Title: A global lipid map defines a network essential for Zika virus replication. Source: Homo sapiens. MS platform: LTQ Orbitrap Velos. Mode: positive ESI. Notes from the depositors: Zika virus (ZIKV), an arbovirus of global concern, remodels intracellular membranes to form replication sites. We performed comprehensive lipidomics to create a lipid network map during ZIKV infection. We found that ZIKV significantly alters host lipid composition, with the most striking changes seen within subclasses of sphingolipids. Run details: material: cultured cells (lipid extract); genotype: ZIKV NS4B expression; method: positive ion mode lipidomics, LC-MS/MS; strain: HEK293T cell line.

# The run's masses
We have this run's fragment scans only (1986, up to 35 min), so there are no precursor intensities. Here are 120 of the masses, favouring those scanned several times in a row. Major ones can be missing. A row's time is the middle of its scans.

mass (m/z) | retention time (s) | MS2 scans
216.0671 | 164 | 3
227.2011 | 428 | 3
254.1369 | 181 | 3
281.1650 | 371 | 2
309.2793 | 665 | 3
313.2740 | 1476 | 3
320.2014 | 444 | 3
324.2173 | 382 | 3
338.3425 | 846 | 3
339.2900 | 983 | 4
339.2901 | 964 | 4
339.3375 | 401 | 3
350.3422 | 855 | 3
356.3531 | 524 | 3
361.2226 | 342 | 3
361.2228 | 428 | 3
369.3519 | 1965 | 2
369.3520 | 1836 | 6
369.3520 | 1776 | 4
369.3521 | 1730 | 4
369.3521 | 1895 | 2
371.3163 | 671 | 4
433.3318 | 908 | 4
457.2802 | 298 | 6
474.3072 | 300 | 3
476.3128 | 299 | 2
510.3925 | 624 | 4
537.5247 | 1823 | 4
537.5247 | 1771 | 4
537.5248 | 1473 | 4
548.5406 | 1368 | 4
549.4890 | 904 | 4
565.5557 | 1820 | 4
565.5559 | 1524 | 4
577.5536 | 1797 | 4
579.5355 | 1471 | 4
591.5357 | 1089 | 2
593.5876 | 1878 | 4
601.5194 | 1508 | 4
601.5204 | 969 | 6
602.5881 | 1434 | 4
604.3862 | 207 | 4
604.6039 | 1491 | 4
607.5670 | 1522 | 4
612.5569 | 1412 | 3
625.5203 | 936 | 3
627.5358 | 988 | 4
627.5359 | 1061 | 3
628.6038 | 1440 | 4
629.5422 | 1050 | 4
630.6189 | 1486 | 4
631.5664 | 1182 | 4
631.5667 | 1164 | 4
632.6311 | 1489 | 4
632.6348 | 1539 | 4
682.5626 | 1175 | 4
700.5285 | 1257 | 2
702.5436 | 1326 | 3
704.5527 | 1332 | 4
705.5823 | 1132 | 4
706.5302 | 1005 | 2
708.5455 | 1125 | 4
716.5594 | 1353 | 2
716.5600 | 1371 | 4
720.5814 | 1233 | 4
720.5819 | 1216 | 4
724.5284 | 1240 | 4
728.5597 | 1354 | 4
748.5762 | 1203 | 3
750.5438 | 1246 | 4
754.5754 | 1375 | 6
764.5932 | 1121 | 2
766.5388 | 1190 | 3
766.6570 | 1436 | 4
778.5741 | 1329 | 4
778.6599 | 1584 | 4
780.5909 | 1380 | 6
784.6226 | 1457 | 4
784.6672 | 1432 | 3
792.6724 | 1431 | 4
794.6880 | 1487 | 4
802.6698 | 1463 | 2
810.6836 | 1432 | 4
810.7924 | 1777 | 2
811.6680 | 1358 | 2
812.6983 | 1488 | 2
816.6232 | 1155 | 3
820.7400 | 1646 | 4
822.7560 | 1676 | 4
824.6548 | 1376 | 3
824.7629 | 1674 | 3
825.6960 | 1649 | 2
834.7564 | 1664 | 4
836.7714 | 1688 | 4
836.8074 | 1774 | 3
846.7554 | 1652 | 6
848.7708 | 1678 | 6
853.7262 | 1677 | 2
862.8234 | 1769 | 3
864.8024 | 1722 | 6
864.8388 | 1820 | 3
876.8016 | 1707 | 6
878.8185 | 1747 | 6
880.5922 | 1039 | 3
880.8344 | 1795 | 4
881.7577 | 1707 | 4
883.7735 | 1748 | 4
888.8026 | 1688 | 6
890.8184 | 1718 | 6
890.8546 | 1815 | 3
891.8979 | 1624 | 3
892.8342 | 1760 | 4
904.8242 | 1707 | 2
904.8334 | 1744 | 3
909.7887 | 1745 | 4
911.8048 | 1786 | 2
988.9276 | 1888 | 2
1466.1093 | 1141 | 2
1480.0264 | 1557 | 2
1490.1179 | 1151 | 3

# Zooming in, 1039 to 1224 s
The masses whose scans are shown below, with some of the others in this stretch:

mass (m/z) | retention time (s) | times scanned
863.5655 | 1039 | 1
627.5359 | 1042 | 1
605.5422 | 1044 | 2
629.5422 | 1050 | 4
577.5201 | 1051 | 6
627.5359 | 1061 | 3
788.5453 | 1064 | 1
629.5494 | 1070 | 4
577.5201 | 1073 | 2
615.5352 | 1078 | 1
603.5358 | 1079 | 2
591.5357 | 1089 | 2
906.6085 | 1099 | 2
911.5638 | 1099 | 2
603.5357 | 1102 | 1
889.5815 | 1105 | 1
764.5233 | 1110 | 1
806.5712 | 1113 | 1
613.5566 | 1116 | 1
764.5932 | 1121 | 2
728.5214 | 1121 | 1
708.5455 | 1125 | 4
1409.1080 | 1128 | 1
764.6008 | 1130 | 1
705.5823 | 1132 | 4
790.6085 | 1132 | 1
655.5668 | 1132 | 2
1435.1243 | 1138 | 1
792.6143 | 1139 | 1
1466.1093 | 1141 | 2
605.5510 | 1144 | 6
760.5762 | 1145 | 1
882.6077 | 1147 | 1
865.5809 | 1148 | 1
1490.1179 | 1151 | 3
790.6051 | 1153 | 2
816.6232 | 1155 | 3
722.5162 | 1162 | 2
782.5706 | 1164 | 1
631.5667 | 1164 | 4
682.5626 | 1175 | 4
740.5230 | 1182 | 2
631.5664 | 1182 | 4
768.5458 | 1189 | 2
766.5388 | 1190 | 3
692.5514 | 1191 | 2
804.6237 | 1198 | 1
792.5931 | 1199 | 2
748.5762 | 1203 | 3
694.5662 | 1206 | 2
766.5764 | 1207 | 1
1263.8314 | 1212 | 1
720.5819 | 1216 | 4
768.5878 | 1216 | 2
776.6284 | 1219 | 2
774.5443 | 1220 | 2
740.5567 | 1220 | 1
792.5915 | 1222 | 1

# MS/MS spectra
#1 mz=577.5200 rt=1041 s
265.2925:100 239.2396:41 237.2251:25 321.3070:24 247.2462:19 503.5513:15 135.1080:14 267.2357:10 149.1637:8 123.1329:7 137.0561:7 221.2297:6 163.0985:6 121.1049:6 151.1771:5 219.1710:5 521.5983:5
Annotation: Composition C37H69O4+; not identified further. This scan alone may not settle the call. Some main peaks are unassigned, so the spectrum may be mixed.

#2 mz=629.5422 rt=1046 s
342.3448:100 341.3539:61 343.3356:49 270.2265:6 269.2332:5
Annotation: Composition C41H71O4+; not identified further. What was isolated is the M+2 isotope of that ion.

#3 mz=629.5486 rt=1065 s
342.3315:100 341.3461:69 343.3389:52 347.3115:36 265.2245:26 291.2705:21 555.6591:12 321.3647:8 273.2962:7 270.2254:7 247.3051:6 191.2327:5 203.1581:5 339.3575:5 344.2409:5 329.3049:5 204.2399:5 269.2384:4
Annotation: Composition C41H73O4+; not identified further. This scan alone may not settle the call.

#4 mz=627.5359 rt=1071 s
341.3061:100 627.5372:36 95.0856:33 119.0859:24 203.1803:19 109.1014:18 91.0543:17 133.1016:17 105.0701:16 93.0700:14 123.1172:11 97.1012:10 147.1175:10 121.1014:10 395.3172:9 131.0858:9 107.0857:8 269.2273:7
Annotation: Best ion formula, uncertain: C41H71O4+.
Fragment ions: 91.0543: C7H7+; 93.0700: C7H9+; 95.0856: C7H11+; 97.1012: C7H13+; 105.0701: C8H9+; 107.0857: C8H11+; 109.1014: C8H13+; 119.0859: C9H11+; 121.1014: C9H13+; 123.1172: C9H15+; 131.0858: C10H11+; 133.1016: C10H13+; 147.1175: C11H15+; 203.1803: C15H23+; 269.2273: C20H29+; 341.3061: C21H41O3+; 395.3172: C24H43O4+; 627.5372: C41H71O4+ precursor

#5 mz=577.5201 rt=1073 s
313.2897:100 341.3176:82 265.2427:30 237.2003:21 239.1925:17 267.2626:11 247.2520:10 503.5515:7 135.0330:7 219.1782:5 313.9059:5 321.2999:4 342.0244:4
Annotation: Composition C37H69O4+; not identified further. This scan alone may not settle the call. Some main peaks are unassigned, so the spectrum may be mixed.

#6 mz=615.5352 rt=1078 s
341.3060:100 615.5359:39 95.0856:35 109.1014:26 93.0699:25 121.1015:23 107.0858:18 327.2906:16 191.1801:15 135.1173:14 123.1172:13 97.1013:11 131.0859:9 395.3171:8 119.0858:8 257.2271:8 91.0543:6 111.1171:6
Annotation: Best ion formula, uncertain: C40H71O4+. Estimated probability 0.87. Class: Glycerolipids.
Fragment ions: 91.0543: C7H7+; 93.0699: C7H9+; 95.0856: C7H11+; 97.1013: C7H13+; 107.0858: C8H11+; 109.1014: C8H13+; 111.1171: C8H15+; 119.0858: C9H11+; 121.1015: C9H13+; 123.1172: C9H15+; 131.0859: C10H11+; 135.1173: C10H15+; 191.1801: C14H23+; 257.2271: C19H29+; 327.2906: C20H39O3+; 341.3060: C21H41O3+; 395.3171: C24H43O4+; 615.5359: C40H71O4+ precursor

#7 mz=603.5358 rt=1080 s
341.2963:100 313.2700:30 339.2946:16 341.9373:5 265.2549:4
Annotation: Composition C39H71O4+; not identified further. This scan alone may not settle the call. Some main peaks are unassigned, so the spectrum may be mixed.

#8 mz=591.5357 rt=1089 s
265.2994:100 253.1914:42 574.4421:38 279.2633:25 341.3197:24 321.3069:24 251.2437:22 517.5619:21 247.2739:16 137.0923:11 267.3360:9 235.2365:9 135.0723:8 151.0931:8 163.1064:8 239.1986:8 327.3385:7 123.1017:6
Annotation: Composition C38H71O4+; not identified further. This scan alone may not settle the call. Some main peaks are unassigned, so the spectrum may be mixed.

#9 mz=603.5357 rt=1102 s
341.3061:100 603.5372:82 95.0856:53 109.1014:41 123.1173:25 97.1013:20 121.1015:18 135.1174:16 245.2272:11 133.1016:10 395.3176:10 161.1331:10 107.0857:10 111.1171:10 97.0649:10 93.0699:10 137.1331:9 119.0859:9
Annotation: Best ion formula, uncertain: C39H71O4+.
Fragment ions: 93.0699: C7H9+; 95.0856: C7H11+; 97.0649: C6H9O+; 97.1013: C7H13+; 107.0857: C8H11+; 109.1014: C8H13+; 111.1171: C8H15+; 119.0859: C9H11+; 121.1015: C9H13+; 123.1173: C9H15+; 133.1016: C10H13+; 135.1174: C10H15+; 137.1331: C10H17+; 161.1331: C12H17+; 245.2272: C18H29+; 341.3061: C21H41O3+; 395.3176: C24H43O4+; 603.5372: C39H71O4+ precursor

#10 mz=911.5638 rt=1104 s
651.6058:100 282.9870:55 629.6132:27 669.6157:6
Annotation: Best ion formula, uncertain: C47H85NaO13P+. This scan alone may not settle the call. Estimated probability 0.73.
Fragment ions: 651.6058: C43H80NaO2+; 669.6157: C43H82NaO3+

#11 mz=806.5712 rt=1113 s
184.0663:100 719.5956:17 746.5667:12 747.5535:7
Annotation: Composition C46H81NO8P+; not identified further. This scan alone may not settle the call. Estimated probability 0.93.

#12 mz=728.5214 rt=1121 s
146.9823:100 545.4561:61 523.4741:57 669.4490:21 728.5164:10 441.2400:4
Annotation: Likely formula C38H76NO8P ([M+Na]+, ion C38H76NNaO8P+). Estimated probability 0.90. Class: Glycerophospholipids.
Fragment ions: 146.9823: C2H5NaO4P+; 441.2400: C21H39NaO6P+; 523.4741: C33H63O4+; 669.4490: C35H67NaO8P+ (C3H9N lost); 728.5164: C38H76NNaO8P+ precursor

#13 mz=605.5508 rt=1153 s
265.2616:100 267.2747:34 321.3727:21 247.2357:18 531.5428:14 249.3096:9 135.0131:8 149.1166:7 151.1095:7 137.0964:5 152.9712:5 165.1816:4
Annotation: Composition C39H73O4+; not identified further. This scan alone may not settle the call. Some main peaks are unassigned, so the spectrum may be mixed.

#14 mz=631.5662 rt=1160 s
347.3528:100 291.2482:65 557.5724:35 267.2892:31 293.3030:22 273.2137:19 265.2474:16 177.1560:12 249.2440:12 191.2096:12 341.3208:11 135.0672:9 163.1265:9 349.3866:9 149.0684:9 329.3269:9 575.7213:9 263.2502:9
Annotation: Composition C41H75O4+; not identified further. This scan alone may not settle the call. Some main peaks are unassigned, so the spectrum may be mixed.

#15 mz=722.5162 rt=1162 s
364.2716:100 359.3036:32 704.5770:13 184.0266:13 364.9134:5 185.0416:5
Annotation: Composition C41H73NO7P+; not identified further. This scan alone may not settle the call.

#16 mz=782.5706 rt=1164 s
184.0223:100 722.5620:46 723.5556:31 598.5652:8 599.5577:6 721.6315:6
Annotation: Best ion formula, uncertain: C44H81NO8P+.

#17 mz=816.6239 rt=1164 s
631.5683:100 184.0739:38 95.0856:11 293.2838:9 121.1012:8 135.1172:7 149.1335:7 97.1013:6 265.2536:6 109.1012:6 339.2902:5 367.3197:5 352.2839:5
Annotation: Low-mass fragments fit 149.1335 C11H17+, 135.1172 C10H15+, 121.1012 C9H13+, 109.1012 C8H13+, 97.1013 C7H13+, 95.0856 C7H11+. No confident formula. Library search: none.

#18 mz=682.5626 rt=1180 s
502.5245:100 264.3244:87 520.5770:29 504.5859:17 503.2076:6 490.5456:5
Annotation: Composition C40H76NO7+; not identified further. This scan alone may not settle the call. Some main peaks are unassigned, so the spectrum may be mixed.

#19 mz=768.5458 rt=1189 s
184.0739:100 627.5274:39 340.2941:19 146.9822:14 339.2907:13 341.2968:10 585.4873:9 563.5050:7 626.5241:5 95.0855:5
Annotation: Best ion formula, uncertain: C43H77NO8P+. What was isolated is the M+2 isotope of that ion. Estimated probability 0.89.

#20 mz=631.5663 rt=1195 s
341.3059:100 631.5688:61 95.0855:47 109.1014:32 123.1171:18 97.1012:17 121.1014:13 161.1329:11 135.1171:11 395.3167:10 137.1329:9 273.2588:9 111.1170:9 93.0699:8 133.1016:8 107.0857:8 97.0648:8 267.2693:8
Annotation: Likely formula C41H76O5 ([M+H-H2O]+, ion C41H75O4+). Estimated probability 0.91. Class: Glycerolipids.
Fragment ions: 93.0699: C7H9+; 95.0855: C7H11+; 97.0648: C6H9O+; 97.1012: C7H13+; 107.0857: C8H11+; 109.1014: C8H13+; 111.1170: C8H15+; 121.1014: C9H13+; 123.1171: C9H15+; 133.1016: C10H13+; 135.1171: C10H15+; 137.1329: C10H17+; 161.1329: C12H17+; 267.2693: C18H35O+; 273.2588: C20H33+; 341.3059: C21H41O3+; 395.3167: C24H43O4+; 631.5688: C41H75O4+ precursor

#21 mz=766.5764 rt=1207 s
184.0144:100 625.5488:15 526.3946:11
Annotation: Best ion formula, uncertain: C44H81NO7P+. Estimated probability 0.74.

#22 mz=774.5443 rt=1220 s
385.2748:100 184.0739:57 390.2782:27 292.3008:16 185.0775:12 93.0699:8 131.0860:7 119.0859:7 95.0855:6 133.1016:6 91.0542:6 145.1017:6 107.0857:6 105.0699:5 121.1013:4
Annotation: Composition C45H77NO7P+; not identified further. Estimated probability 1.00.
Fragment ions: 91.0542: C7H7+; 93.0699: C7H9+; 95.0855: C7H11+; 105.0699: C8H9+; 107.0857: C8H11+; 119.0859: C9H11+; 121.1013: C9H13+; 131.0860: C10H11+; 133.1016: C10H13+; 145.1017: C11H13+; 184.0739: C5H15NO4P+; 292.3008: C20H38N+; 385.2748: C25H37O3+; 390.2782: C20H41NO4P+

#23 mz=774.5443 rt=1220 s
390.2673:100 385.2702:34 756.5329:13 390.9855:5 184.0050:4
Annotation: Composition C45H77NO7P+; not identified further. This scan alone may not settle the call.

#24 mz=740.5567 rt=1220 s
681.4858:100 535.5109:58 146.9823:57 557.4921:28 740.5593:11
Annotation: A weak lead: PC O-32:1, C40H80NO7P, [M+Na]+. Estimated probability 0.55.
Fragment ions: 146.9823: C2H5NaO4P+; 535.5109: C35H67O3+; 557.4921: C35H66NaO3+; 681.4858: C37H71NaO7P+ (C3H9N lost); 740.5593: C40H80NNaO7P+ precursor

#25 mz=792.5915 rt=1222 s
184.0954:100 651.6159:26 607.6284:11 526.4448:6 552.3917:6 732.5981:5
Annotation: Best ion formula, uncertain: C46H83NO7P+.

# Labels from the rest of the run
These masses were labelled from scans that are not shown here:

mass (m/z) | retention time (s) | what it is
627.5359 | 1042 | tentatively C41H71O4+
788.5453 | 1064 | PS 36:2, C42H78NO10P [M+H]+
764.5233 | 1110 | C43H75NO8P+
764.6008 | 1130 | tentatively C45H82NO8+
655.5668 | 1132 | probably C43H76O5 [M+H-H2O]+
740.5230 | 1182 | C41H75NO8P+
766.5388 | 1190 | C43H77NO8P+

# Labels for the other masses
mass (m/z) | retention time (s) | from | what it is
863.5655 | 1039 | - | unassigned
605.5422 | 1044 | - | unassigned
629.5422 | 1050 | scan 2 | perhaps an isotope peak of C41H71O4+
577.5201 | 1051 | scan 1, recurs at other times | probably C37H69O4+ (the spectrum may be mixed) (perhaps background, or a peak's tail)
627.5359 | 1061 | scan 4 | tentatively C41H71O4+
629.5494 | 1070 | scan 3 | probably C41H73O4+
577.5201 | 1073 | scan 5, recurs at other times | probably C37H69O4+ (the spectrum may be mixed) (perhaps background, or a peak's tail)
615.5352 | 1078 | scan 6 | tentatively C40H71O4+
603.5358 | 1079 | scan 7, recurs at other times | probably C39H71O4+ (the spectrum may be mixed) (perhaps background, or a peak's tail)
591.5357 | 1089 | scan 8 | probably C38H71O4+ (the spectrum may be mixed)
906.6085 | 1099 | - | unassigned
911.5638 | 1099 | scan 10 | tentatively C47H85NaO13P+
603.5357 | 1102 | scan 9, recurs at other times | tentatively C39H71O4+ (perhaps background, or a peak's tail)
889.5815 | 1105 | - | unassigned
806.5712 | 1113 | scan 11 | probably C46H81NO8P+
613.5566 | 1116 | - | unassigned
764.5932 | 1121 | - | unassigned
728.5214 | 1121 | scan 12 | probably C38H76NO8P [M+Na]+
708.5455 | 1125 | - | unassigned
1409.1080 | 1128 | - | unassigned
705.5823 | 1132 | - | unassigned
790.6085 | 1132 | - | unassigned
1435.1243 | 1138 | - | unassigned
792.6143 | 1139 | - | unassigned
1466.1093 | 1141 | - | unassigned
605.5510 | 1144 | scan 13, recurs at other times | probably C39H73O4+ (the spectrum may be mixed) (perhaps background, or a peak's tail)
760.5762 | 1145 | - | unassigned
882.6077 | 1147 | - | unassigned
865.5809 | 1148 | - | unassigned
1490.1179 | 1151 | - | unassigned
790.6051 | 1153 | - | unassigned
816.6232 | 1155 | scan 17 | unassigned
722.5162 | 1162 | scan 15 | probably C41H73NO7P+
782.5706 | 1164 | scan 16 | tentatively C44H81NO8P+
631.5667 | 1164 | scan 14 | probably C41H75O4+ (the spectrum may be mixed)
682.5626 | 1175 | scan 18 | probably C40H76NO7+ (the spectrum may be mixed)
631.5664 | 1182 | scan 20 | probably C41H76O5 [M+H-H2O]+
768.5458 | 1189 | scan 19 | perhaps an isotope peak of C43H77NO8P+
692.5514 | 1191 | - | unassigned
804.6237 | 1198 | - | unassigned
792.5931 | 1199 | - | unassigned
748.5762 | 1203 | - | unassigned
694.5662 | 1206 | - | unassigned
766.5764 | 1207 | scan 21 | tentatively C44H81NO7P+
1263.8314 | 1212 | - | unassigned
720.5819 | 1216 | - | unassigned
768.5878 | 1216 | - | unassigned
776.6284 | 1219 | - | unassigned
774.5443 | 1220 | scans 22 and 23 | C45H77NO7P+
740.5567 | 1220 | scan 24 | tentatively PC O-32:1, C40H80NO7P [M+Na]+
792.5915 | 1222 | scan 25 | tentatively C46H83NO7P+